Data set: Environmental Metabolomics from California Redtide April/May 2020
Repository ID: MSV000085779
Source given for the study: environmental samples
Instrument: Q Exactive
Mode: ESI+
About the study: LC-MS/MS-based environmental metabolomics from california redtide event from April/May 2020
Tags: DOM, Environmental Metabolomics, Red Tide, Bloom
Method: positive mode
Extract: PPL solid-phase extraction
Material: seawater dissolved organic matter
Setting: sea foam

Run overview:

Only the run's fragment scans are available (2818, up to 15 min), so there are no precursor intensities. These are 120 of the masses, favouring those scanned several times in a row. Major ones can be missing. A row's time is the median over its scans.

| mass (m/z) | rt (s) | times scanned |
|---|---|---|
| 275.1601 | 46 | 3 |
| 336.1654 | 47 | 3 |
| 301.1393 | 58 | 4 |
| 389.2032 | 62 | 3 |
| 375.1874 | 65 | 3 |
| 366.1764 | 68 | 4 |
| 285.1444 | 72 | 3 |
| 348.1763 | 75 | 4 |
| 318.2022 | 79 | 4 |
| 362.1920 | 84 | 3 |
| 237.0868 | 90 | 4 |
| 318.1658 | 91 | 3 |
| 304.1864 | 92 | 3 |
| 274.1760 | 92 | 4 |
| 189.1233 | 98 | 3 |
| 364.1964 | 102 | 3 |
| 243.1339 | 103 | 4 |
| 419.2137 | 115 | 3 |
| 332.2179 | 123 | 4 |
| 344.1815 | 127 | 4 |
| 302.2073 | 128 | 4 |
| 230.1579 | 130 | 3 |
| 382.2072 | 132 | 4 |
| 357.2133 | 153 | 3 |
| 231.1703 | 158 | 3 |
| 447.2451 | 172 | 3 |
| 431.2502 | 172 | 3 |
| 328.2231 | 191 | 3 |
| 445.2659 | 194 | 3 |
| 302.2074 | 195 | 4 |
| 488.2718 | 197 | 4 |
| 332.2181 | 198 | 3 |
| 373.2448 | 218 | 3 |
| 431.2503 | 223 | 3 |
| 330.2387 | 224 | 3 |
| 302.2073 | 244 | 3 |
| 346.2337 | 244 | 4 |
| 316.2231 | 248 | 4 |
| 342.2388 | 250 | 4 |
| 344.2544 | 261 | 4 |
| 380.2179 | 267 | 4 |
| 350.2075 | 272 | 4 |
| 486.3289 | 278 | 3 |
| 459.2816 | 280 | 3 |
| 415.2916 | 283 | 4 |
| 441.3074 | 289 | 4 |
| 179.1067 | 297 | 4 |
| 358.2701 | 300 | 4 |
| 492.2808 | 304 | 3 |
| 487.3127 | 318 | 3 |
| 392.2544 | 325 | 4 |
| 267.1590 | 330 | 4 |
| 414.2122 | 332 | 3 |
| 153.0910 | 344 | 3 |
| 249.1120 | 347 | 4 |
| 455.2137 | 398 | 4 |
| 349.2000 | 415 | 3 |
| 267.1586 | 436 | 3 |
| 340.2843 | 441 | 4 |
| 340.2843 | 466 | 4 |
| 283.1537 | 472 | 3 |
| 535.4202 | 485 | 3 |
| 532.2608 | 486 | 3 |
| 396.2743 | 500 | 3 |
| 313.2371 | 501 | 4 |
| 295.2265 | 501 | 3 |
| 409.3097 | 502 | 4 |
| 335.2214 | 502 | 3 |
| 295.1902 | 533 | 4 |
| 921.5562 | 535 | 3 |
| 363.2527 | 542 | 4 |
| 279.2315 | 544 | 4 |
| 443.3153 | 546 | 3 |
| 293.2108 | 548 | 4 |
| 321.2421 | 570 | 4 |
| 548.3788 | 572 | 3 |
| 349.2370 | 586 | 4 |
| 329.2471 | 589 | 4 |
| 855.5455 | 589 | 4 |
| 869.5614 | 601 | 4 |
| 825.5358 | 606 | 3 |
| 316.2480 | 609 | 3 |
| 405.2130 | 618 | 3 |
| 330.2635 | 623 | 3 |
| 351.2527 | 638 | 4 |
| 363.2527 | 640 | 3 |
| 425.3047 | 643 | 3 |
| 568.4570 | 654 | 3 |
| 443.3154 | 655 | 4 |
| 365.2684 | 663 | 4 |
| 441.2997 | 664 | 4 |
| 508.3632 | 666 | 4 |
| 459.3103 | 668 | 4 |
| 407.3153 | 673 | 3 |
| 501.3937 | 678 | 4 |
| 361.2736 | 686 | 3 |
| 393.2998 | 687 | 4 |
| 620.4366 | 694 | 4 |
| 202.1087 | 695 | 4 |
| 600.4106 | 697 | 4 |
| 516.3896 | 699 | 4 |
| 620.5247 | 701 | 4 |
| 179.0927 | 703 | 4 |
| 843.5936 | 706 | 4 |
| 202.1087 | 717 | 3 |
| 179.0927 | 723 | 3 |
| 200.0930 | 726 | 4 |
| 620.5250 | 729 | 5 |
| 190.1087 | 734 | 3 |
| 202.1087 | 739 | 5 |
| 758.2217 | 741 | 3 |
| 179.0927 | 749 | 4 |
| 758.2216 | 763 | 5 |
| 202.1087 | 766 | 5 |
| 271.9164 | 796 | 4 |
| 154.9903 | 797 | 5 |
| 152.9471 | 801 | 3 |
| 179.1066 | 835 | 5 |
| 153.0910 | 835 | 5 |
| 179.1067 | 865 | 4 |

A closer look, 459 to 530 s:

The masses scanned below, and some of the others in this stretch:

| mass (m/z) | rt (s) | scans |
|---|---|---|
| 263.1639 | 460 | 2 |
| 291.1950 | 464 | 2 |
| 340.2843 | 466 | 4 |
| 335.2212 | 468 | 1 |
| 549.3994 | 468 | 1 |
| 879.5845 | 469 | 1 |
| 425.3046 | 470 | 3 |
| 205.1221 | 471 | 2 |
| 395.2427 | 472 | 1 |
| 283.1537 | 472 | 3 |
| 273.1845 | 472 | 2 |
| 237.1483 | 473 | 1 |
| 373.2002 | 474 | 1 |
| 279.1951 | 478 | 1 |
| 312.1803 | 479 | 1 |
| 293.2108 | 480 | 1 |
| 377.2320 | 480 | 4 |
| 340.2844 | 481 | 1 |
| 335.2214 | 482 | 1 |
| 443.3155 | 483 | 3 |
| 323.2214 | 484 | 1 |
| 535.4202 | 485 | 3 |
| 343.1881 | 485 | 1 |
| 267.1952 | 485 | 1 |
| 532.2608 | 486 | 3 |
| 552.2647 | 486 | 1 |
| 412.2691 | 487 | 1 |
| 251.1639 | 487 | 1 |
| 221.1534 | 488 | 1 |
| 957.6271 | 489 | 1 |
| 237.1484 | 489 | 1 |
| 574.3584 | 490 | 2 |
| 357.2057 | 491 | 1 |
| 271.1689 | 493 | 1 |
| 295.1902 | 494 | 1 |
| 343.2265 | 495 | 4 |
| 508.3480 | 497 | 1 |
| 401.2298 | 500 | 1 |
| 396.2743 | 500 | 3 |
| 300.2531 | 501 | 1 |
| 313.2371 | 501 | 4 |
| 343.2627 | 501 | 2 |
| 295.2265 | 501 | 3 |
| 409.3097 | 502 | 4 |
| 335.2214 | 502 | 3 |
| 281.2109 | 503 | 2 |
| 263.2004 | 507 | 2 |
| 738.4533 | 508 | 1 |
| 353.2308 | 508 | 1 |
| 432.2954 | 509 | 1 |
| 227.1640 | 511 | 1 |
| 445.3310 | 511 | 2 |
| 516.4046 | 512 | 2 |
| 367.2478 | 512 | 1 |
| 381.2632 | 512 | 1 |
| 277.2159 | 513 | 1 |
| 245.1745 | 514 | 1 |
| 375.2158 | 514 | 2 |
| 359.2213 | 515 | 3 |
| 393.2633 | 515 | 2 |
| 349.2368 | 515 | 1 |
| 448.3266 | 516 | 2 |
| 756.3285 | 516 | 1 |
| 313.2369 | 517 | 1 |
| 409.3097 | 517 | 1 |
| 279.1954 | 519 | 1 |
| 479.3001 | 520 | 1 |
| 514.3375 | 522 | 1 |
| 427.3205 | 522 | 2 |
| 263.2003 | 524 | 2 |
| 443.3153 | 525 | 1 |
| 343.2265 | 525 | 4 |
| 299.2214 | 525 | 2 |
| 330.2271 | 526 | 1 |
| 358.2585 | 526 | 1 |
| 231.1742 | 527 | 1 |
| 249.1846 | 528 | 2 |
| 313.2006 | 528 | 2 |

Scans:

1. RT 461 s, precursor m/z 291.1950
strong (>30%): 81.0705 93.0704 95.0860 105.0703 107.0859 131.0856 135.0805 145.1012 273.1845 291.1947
Ion formula C18H27O3+; adduct and structure open. A better scan would help confirm this. (p = 0.98).
Peak assignments: 81.0705 C6H9+; 93.0704 C7H9+ (C11H18O3 lost); 95.0860 C7H11+ (C11H16O3 lost); 105.0703 C8H9+ (C10H18O3 lost); 107.0859 C8H11+ (C10H16O3 lost); 135.0805 C9H11O+ (C9H16O2 lost); 273.1845 C18H25O2+ (H2O lost); 291.1947 C18H27O3+ (precursor)

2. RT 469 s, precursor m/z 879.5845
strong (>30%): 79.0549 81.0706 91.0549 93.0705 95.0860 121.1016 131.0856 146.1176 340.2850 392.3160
Low-mass fragments fit 146.1176 C7H16NO2+, 95.0860 C7H11+, 93.0705 C7H9+. No confident formula. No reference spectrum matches.

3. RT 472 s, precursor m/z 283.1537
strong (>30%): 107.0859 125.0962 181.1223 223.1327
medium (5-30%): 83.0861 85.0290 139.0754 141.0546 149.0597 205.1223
C15H23O5+; most likely C15H22O5 as [M+H]+. No structure assigned. (p = 0.89).
Peak assignments: 83.0861 C6H11+; 85.0290 C4H5O2+ (C11H18O3 lost); 107.0859 C8H11+ (C7H12O5 lost); 125.0962 C8H13O+ (C7H10O4 lost); 139.0754 C8H11O2+ (C7H12O3 lost); 141.0546 C7H9O3+ (C8H14O2 lost); 149.0597 C9H9O2+ (C6H14O3 lost); 181.1223 C11H17O2+ (C4H6O3 lost); 205.1223 C13H17O2+ (C2H6O3 lost); 223.1327 C13H19O3+ (C2H4O2 lost)

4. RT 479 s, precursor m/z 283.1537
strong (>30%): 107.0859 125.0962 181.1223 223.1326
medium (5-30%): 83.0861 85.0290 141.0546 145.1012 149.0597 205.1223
C15H23O5+; most likely C15H22O5 as [M+H]+. No structure assigned. (p = 0.88).
Peak assignments: 83.0861 C6H11+; 85.0290 C4H5O2+ (C11H18O3 lost); 107.0859 C8H11+ (C7H12O5 lost); 125.0962 C8H13O+ (C7H10O4 lost); 141.0546 C7H9O3+ (C8H14O2 lost); 149.0597 C9H9O2+ (C6H14O3 lost); 181.1223 C11H17O2+ (C4H6O3 lost); 205.1223 C13H17O2+ (C2H6O3 lost); 223.1326 C13H19O3+ (C2H4O2 lost)

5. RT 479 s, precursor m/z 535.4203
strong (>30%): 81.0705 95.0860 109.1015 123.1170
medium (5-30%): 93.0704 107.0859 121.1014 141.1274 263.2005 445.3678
Candidate ion formulas, none certain: C29H59O8+, score 0.86. Top candidate: [M+H]+ of C29H58O8. Under C29H59O8+: fragment formulas: 445.3678 C29H49O3+, 263.2005 C17H27O2+, 141.1274 C9H17O+, 123.1170 C9H15+, 109.1015 C8H13+, 107.0859 C8H11+, 95.0860 C7H11+, 93.0704 C7H9+, 81.0705 C6H9+. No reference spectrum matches.

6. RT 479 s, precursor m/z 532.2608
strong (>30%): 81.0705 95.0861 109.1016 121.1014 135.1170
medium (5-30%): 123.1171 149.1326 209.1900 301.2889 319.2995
Low-mass fragments fit 149.1326 C11H17+, 135.1170 C10H15+, 123.1171 C9H15+, 109.1016 C8H13+, 95.0861 C7H11+, 81.0705 C6H9+. No confident formula. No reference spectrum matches.

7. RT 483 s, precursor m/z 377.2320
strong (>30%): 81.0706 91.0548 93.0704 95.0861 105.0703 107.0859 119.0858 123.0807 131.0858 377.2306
C22H33O5+; most likely C22H32O5 as [M+H]+. No structure assigned. (p = 0.81).
Peak assignments: 81.0706 C6H9+; 91.0548 C7H7+; 93.0704 C7H9+; 95.0861 C7H11+; 105.0703 C8H9+; 107.0859 C8H11+; 119.0858 C9H11+; 377.2306 C22H33O5+ (precursor)

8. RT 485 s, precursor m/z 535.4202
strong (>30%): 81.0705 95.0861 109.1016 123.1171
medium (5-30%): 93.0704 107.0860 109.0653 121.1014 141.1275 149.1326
Low-mass fragments fit 149.1326 C11H17+, 141.1275 C9H17O+, 123.1171 C9H15+, 109.1016 C8H13+, 109.0653 C7H9O+, 107.0860 C8H11+, 95.0861 C7H11+, 93.0704 C7H9+. No confident formula. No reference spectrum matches.

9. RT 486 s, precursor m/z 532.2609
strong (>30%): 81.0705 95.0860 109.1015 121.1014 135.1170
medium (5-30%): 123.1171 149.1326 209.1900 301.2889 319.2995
Low-mass fragments fit 149.1326 C11H17+, 135.1170 C10H15+, 123.1171 C9H15+, 109.1015 C8H13+, 95.0860 C7H11+, 81.0705 C6H9+. No confident formula. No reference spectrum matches.

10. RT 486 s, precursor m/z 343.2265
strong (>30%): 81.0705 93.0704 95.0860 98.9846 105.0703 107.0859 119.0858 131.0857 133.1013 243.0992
Ion formula C22H31O3+; adduct and structure open. (p = 1.00).
Peak assignments: 81.0705 C6H9+; 93.0704 C7H9+; 95.0860 C7H11+; 105.0703 C8H9+; 107.0859 C8H11+; 119.0858 C9H11+
Possible structures (probability): 0.24 Iloprost, CC#CCC(C)C(O)C=CC1C(O)CC2CC(=CCCCC(=O)O)CC21 as [M+H-H2O]+; 0.03 CCC1OC1CC=CCC=CCC=CCC=CC=CC1CCC(=O)O1 as [M+H]+; 0.73 none of these

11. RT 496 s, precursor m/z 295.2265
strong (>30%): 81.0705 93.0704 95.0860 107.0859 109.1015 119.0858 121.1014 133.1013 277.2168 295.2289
Level 3: C18H30O3 | [M+H]+ | FA 18:3;O or isomer. Compound class: fatty acid.
Peak assignments: 81.0705 C6H9+; 93.0704 C7H9+; 95.0860 C7H11+; 107.0859 C8H11+ (C10H20O3 lost); 109.1015 C8H13+ (C10H18O3 lost); 119.0858 C9H11+ (C9H20O3 lost); 277.2168 C18H29O2+ (H2O lost); 295.2289 C18H31O3+ (precursor)

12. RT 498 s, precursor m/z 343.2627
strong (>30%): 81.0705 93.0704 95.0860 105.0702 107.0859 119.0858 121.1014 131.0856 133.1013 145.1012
A weak lead: FA 21:6 ethyl ester, C23H34O2, [M+H]+. (p = 0.50).
Peak assignments: 81.0705 C6H9+; 93.0704 C7H9+; 95.0860 C7H11+; 105.0702 C8H9+; 107.0859 C8H11+; 119.0858 C9H11+

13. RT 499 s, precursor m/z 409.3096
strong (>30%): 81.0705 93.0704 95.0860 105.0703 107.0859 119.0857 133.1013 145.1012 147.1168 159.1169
Ion formula C28H41O2+; adduct and structure open. (p = 0.99).
Peak assignments: 81.0705 C6H9+; 93.0704 C7H9+; 95.0860 C7H11+; 105.0703 C8H9+; 107.0859 C8H11+; 119.0857 C9H11+; 147.1168 C11H15+; 159.1169 C12H15+

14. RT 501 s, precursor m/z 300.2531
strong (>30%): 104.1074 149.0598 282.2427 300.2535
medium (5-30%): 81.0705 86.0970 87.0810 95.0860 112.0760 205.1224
C17H34NO3+; most likely C17H33NO3 as [M+H]+. No structure assigned. (p = 0.91).
Peak assignments: 81.0705 C6H9+; 86.0970 C5H12N+; 87.0810 C5H11O+; 95.0860 C7H11+; 104.1074 C5H14NO+ (C12H20O2 lost); 112.0760 C6H10NO+ (C11H24O2 lost); 282.2427 C17H32NO2+ (H2O lost); 300.2535 C17H34NO3+ (precursor)

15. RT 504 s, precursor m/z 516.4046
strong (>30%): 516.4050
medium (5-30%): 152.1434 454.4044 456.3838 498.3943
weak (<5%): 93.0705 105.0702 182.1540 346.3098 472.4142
Ion formula C32H54NO4+; adduct and structure open. (p = 0.98).
Peak assignments: 93.0705 C7H9+; 105.0702 C8H9+; 152.1434 C10H18N+; 182.1540 C11H20NO+; 346.3098 C23H40NO+ (C9H14O3 lost); 454.4044 C31H52NO+ (CH2O3 lost); 456.3838 C30H50NO2+ (C2H4O2 lost); 472.4142 C31H54NO2+ (CO2 lost); 498.3943 C32H52NO3+ (H2O lost); 516.4050 C32H54NO4+ (precursor)

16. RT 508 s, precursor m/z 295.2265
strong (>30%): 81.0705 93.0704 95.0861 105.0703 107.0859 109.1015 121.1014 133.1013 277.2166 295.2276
Ion formula C18H31O3+; adduct and structure open. A better scan would help confirm this. (p = 0.98).
Peak assignments: 81.0705 C6H9+; 93.0704 C7H9+; 95.0861 C7H11+; 105.0703 C8H9+ (C10H22O3 lost); 107.0859 C8H11+ (C10H20O3 lost); 109.1015 C8H13+ (C10H18O3 lost); 277.2166 C18H29O2+ (H2O lost); 295.2276 C18H31O3+ (precursor)

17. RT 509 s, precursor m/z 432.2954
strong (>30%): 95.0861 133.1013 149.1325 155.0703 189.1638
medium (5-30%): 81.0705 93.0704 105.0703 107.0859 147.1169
C22H42NO7+; most likely C22H38O7 as [M+NH4]+. No structure assigned. (p = 0.99).
Peak assignments: 81.0705 C6H9+; 93.0704 C7H9+; 95.0861 C7H11+; 105.0703 C8H9+; 107.0859 C8H11+; 147.1169 C11H15+; 149.1325 C11H17+; 155.0703 C8H11O3+; 189.1638 C14H21+

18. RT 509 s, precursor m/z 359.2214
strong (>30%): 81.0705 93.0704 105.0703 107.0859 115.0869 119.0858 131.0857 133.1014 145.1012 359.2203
C22H31O4+; most likely C22H30O4 as [M+H]+. No structure assigned. (p = 0.77).
Peak assignments: 81.0705 C6H9+; 93.0704 C7H9+; 105.0703 C8H9+; 107.0859 C8H11+; 119.0858 C9H11+; 359.2203 C22H31O4+ (precursor)

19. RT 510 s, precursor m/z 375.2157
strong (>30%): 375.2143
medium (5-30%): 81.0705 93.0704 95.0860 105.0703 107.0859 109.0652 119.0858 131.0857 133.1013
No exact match. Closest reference: Normethandrone, CC1(O)CCC2C3CCC4=CC(=O)CCC4C3CCC21C ([M+H]+ 289.2162), shifted by +86.0004 (+C3H2O3). Formula C22H30O5, [M+H]+. The scaffold is a hypothesis.
Peak assignments: 81.0705 C6H9+; 93.0704 C7H9+; 95.0860 C7H11+; 105.0703 C8H9+; 107.0859 C8H11+; 109.0652 C7H9O+; 119.0858 C9H11+; 375.2143 C22H31O5+ (precursor)

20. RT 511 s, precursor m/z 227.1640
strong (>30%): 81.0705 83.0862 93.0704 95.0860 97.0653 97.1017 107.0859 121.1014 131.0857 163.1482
[M+H-H2O]+ of Brassylic acid (C13H24O4); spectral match. C(CCCCCCCCCCC(=O)O)C(=O)O In shorthand, FA 13:1;O2. The spectrum does not place double bonds or branches. Compound class: Fatty Acyls.
Peak assignments: 81.0705 C6H9+ (C7H14O3 lost); 83.0862 C6H11+ (C7H12O3 lost); 93.0704 C7H9+ (C6H14O3 lost); 95.0860 C7H11+ (C6H12O3 lost); 97.0653 C6H9O+ (C7H14O2 lost); 97.1017 C7H13+ (C6H10O3 lost); 107.0859 C8H11+ (C5H12O3 lost); 163.1482 C12H19+ (CH2O2 + H2O lost)

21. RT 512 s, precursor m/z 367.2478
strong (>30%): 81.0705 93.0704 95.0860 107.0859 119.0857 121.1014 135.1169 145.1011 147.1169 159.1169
Ion formula C21H35O5+; adduct and structure open. (p = 1.00).
Peak assignments: 81.0705 C6H9+; 93.0704 C7H9+; 95.0860 C7H11+; 107.0859 C8H11+; 119.0857 C9H11+; 135.1169 C10H15+; 147.1169 C11H15+; 159.1169 C12H15+

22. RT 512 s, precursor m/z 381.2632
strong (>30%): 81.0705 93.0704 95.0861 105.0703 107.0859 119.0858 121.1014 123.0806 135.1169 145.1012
Ion formula C22H37O5+; adduct and structure open. (p = 1.00).
Peak assignments: 81.0705 C6H9+; 93.0704 C7H9+; 95.0861 C7H11+; 105.0703 C8H9+; 107.0859 C8H11+; 119.0858 C9H11+; 135.1169 C10H15+

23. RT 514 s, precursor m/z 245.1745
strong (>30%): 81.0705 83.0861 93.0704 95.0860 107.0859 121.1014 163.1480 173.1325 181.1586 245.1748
Comes out with scan 20, and the two masses fit one molecule, C13H24O4, as [M+H-H2O]+ there and [M+H]+ here. Formula C13H24O4, ion [M+H]+. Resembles Brassylic acid (O=C(O)CCCCCCCCCCCC(=O)O) but not peak for peak; possibly an isomer. The spectrum does not place double bonds or branches. Compound class: Lipids and lipid-like molecules > Fatty Acyls.
Peak assignments: 81.0705 C6H9+ (C7H16O4 lost); 83.0861 C6H11+ (C7H14O4 lost); 93.0704 C7H9+; 95.0860 C7H11+ (C6H14O4 lost); 107.0859 C8H11+; 163.1480 C12H19+; 173.1325 C13H17+; 181.1586 C12H21O+ (CH2O2 + H2O lost); 245.1748 C13H25O4+ (precursor)

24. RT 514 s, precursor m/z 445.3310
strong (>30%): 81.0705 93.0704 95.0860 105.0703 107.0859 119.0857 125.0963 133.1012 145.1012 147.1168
Ion formula C28H45O4+; adduct and structure open. (p = 1.00).
Peak assignments: 81.0705 C6H9+; 93.0704 C7H9+; 95.0860 C7H11+; 105.0703 C8H9+; 107.0859 C8H11+; 119.0857 C9H11+; 125.0963 C8H13O+; 147.1168 C11H15+

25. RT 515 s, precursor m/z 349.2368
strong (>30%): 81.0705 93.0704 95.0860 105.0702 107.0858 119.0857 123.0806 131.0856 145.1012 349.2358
Ion formula C21H33O4+; adduct and structure open. (p = 1.00).
Peak assignments: 81.0705 C6H9+; 93.0704 C7H9+; 95.0860 C7H11+; 105.0702 C8H9+; 107.0858 C8H11+; 119.0857 C9H11+; 349.2358 C21H33O4+ (precursor)

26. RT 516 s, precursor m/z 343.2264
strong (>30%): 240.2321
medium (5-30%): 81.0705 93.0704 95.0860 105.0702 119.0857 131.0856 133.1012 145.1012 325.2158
Tentative composition C22H31O3+. (p = 0.83).
Peak assignments: 81.0705 C6H9+; 93.0704 C7H9+; 95.0860 C7H11+; 105.0702 C8H9+; 119.0857 C9H11+; 325.2158 C22H29O2+ (H2O lost)

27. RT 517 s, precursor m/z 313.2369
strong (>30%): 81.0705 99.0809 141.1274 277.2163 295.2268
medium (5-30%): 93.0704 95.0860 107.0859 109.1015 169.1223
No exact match. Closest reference: FA 18:2;O3 ([M+H-H2O]+ 311.2217), shifted by +2.0157 (+H2). That gives C18H33O4+. The formula is firmer than the structure.
Peak assignments: 81.0705 C6H9+; 93.0704 C7H9+; 95.0860 C7H11+; 99.0809 C6H11O+; 107.0859 C8H11+; 109.1015 C8H13+; 277.2163 C18H29O2+ (2 H2O lost); 295.2268 C18H31O3+ (H2O lost)

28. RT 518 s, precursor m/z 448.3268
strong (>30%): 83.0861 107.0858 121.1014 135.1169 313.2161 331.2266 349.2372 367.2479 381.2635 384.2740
Candidate ion formulas, none certain: C23H46NO7+, score 0.83. Under C23H46NO7+: peaks explained: 384.2740 C21H38NO5+, 381.2635 C22H37O5+, 367.2479 C21H35O5+, 349.2372 C21H33O4+, 331.2266 C21H31O3+, 135.1169 C10H15+, 107.0858 C8H11+, 83.0861 C6H11+. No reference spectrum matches.

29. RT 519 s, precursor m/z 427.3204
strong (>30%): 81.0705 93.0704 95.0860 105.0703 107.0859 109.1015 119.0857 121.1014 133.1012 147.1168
Ion formula C28H43O3+; adduct and structure open. (p = 1.00).
Peak assignments: 81.0705 C6H9+; 93.0704 C7H9+; 95.0860 C7H11+; 105.0703 C8H9+; 107.0859 C8H11+; 109.1015 C8H13+; 119.0857 C9H11+; 147.1168 C11H15+

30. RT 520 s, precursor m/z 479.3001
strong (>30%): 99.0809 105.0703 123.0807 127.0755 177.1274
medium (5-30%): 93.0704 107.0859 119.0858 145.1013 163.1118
Ion formula C27H43O7+; adduct and structure open. (p = 0.97).
Peak assignments: 93.0704 C7H9+; 99.0809 C6H11O+; 105.0703 C8H9+; 107.0859 C8H11+; 119.0858 C9H11+; 127.0755 C7H11O2+; 163.1118 C11H15O+; 177.1274 C12H17O+

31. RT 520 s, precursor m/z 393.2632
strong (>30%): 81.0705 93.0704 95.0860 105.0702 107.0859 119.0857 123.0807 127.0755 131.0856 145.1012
Ion formula C23H37O5+; adduct and structure open. (p = 1.00).
Peak assignments: 81.0705 C6H9+; 93.0704 C7H9+; 95.0860 C7H11+; 105.0702 C8H9+; 107.0859 C8H11+; 119.0857 C9H11+; 127.0755 C7H11O2+

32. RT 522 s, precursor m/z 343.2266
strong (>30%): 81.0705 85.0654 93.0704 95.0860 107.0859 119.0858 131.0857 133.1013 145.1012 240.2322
Ion formula C22H31O3+; adduct and structure open. (p = 1.00).
Peak assignments: 81.0705 C6H9+; 85.0654 C5H9O+; 93.0704 C7H9+; 95.0860 C7H11+; 107.0859 C8H11+; 119.0858 C9H11+
Possible structures for C22H32O4 [M+H-H2O]+ (probability): 0.17 Iloprost, CC#CCC(C)C(O)C=CC1C(O)CC2CC(=CCCCC(=O)O)CC21; 0.83 none of these

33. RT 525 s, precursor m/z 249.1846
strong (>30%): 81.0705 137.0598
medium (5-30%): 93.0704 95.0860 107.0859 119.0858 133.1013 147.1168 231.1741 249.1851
Ion formula C16H25O2+; adduct and structure open. (p = 0.99).
Peak assignments: 81.0705 C6H9+ (C10H16O2 lost); 93.0704 C7H9+ (C9H16O2 lost); 95.0860 C7H11+ (C9H14O2 lost); 107.0859 C8H11+ (C8H14O2 lost); 119.0858 C9H11+ (C7H14O2 lost); 137.0598 C8H9O2+ (C8H16 lost); 147.1168 C11H15+ (C5H10O2 lost); 231.1741 C16H23O+ (H2O lost); 249.1851 C16H25O2+ (precursor)

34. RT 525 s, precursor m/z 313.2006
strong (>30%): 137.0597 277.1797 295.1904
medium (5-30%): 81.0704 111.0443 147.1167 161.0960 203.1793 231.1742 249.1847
Ion formula C17H29O5+; adduct and structure open. (p = 0.99).
Peak assignments: 81.0704 C6H9+; 111.0443 C6H7O2+; 137.0597 C8H9O2+ (C9H20O3 lost); 147.1167 C11H15+ (C6H14O5 lost); 161.0960 C11H13O+; 203.1793 C15H23+ (C2H6O5 lost); 231.1742 C16H23O+; 249.1847 C16H25O2+ (CH2O2 + H2O lost); 277.1797 C17H25O3+ (2 H2O lost); 295.1904 C17H27O4+ (H2O lost)

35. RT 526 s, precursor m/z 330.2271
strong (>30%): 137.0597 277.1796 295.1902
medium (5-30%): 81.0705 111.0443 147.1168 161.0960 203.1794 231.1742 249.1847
Ion formula C17H32NO5+; adduct and structure open. (p = 1.00).
Peak assignments: 81.0705 C6H9+; 111.0443 C6H7O2+; 137.0597 C8H9O2+; 147.1168 C11H15+; 161.0960 C11H13O+; 203.1794 C15H23+; 231.1742 C16H23O+; 249.1847 C16H25O2+; 277.1796 C17H25O3+ (2 H2O + NH3 lost); 295.1902 C17H27O4+ (H2O + NH3 lost)

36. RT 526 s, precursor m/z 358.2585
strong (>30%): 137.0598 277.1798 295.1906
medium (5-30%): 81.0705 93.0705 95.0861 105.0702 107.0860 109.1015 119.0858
C19H36NO5+; most likely C19H32O5 as [M+NH4]+. No structure assigned. (p = 0.90).
Peak assignments: 81.0705 C6H9+; 93.0705 C7H9+; 95.0861 C7H11+; 105.0702 C8H9+; 107.0860 C8H11+; 109.1015 C8H13+; 119.0858 C9H11+; 137.0598 C8H9O2+; 277.1798 C17H25O3+; 295.1906 C17H27O4+
Possible structures for C19H32O5 [M+NH4]+ (probability): 0.19 CCOC(=O)CCCCCCCCCCC1(O)OC(=O)C(C)=C1C (in silico); 0.81 none of these

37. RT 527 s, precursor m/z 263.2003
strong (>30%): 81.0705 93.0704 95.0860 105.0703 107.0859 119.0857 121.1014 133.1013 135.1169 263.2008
Ion formula C17H27O2+; adduct and structure open. (p = 1.00).
Peak assignments: 81.0705 C6H9+ (C11H18O2 lost); 93.0704 C7H9+ (C10H18O2 lost); 95.0860 C7H11+ (C10H16O2 lost); 105.0703 C8H9+ (C9H18O2 lost); 107.0859 C8H11+ (C9H16O2 lost); 119.0857 C9H11+ (C8H16O2 lost); 135.1169 C10H15+ (C7H12O2 lost); 263.2008 C17H27O2+ (precursor)

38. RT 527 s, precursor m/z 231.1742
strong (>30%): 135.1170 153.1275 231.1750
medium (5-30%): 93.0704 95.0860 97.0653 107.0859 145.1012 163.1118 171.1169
Ion formula C16H23O+; adduct and structure open. (p = 0.99).
Peak assignments: 93.0704 C7H9+ (C9H14O lost); 95.0860 C7H11+ (C9H12O lost); 97.0653 C6H9O+ (C10H14 lost); 107.0859 C8H11+ (C8H12O lost); 135.1170 C10H15+ (C6H8O lost); 153.1275 C10H17O+ (C6H6 lost); 163.1118 C11H15O+ (C5H8 lost); 171.1169 C13H15+ (C3H8O lost); 231.1750 C16H23O+ (precursor)

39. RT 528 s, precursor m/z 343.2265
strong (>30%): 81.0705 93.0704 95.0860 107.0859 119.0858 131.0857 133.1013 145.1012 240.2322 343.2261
Ion formula C22H31O3+; adduct and structure open. (p = 1.00).
Peak assignments: 81.0705 C6H9+; 93.0704 C7H9+; 95.0860 C7H11+; 107.0859 C8H11+; 119.0858 C9H11+; 343.2261 C22H31O3+ (precursor)

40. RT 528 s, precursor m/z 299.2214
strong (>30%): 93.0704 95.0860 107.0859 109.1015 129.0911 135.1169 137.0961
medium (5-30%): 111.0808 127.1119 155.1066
Ion formula C17H31O4+; adduct and structure open. (p = 0.99).
Peak assignments: 93.0704 C7H9+; 95.0860 C7H11+; 107.0859 C8H11+ (C9H20O4 lost); 109.1015 C8H13+ (C9H18O4 lost); 111.0808 C7H11O+ (C10H20O3 lost); 127.1119 C8H15O+ (C9H16O3 lost); 129.0911 C7H13O2+ (C10H18O2 lost); 135.1169 C10H15+ (C7H16O4 lost); 137.0961 C9H13O+ (C8H18O3 lost); 155.1066 C9H15O2+ (C8H16O2 lost)

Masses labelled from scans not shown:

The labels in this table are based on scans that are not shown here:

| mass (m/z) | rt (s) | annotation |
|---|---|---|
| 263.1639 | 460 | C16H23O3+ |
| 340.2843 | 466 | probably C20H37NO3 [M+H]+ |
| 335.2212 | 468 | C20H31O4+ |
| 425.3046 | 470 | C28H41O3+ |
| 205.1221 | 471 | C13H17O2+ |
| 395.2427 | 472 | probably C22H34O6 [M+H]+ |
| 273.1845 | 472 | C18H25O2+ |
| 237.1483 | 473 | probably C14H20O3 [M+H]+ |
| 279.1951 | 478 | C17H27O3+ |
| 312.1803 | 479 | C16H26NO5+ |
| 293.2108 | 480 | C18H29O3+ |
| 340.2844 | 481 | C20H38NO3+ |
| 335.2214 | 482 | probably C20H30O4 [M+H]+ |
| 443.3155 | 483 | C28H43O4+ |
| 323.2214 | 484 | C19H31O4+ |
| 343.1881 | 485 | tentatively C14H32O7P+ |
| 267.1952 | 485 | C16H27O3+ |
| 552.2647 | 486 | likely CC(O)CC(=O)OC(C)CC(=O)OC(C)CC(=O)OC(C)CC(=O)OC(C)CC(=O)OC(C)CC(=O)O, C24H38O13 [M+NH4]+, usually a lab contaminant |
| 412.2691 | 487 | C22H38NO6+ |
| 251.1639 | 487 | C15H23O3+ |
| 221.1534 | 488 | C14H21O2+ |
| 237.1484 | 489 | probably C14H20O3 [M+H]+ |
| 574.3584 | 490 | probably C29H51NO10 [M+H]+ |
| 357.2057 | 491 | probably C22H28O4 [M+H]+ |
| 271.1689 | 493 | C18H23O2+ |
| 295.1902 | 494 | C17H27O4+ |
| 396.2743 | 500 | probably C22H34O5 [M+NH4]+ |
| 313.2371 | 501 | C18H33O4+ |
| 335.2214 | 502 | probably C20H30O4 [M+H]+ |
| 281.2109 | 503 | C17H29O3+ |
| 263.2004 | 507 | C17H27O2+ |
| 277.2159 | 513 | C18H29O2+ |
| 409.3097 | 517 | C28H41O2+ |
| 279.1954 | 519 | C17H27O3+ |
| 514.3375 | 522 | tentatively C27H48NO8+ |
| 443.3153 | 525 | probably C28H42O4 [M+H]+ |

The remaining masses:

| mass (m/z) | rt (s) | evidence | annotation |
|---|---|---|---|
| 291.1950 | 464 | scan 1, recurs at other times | probably C18H27O3+ (perhaps background, or a peak's tail) |
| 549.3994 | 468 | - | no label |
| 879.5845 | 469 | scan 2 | no label |
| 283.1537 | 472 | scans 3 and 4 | probably C15H22O5 [M+H]+ |
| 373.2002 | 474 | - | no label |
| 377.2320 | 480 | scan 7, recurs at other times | probably C22H32O5 [M+H]+ (perhaps background, or a peak's tail) |
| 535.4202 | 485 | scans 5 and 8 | no label |
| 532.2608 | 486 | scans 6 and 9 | no label |
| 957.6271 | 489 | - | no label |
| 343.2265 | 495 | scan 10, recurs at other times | C22H31O3+ (perhaps background, or a peak's tail) |
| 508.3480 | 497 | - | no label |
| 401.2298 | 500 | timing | probably [M+Na]+ of the molecule that gives 396.2743 (C22H34O5) |
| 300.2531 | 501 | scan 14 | probably C17H33NO3 [M+H]+ |
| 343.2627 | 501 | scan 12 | tentatively FA 21:6 ethyl ester, C23H34O2 [M+H]+ |
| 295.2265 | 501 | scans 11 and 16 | tentatively FA 18:3;O or an isomer, C18H30O3 [M+H]+ |
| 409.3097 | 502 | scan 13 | C28H41O2+ |
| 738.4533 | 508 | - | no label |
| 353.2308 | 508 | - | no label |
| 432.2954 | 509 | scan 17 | probably C22H38O7 [M+NH4]+ |
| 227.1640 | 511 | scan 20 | putatively Brassylic acid or an isomer, C13H24O4 [M+H-H2O]+, usually a lab contaminant |
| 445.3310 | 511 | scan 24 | C28H45O4+ |
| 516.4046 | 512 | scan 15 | C32H54NO4+ |
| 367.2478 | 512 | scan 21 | C21H35O5+ |
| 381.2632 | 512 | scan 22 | C22H37O5+ |
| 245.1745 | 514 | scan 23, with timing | probably [M+H]+ of the molecule that gives 227.1640 (putatively Brassylic acid or an isomer), usually a lab contaminant |
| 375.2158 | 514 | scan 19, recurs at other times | probably C22H30O5 [M+H]+ (perhaps background, or a peak's tail) |
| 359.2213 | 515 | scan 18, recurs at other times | probably C22H30O4 [M+H]+ (perhaps background, or a peak's tail) |
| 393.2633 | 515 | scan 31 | C23H37O5+ |
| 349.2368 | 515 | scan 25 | C21H33O4+ |
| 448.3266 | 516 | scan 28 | no label |
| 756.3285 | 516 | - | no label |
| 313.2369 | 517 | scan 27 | C18H33O4+ |
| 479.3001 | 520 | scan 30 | C27H43O7+ |
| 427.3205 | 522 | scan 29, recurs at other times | C28H43O3+ (perhaps background, or a peak's tail) |
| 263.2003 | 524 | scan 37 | C17H27O2+ |
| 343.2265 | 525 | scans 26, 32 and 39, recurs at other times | tentatively C22H31O3+ (perhaps background, or a peak's tail) |
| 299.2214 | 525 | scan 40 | C17H31O4+ |
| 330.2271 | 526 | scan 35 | C17H32NO5+ |
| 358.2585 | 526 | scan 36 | probably C19H32O5 [M+NH4]+ |
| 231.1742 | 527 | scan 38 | C16H23O+ |
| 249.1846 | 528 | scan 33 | C16H25O2+ |
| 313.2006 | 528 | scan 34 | C17H29O5+ |

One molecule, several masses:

- At 500 s, 2 masses probably come from one molecule, C22H34O5: 396.2743 [M+NH4]+ and 401.2298 [M+Na]+.
- At 511 s, 2 masses probably come from one molecule, putatively Brassylic acid or an isomer (C13H24O4), usually a lab contaminant: 227.1640 [M+H-H2O]+ and 245.1745 [M+H]+.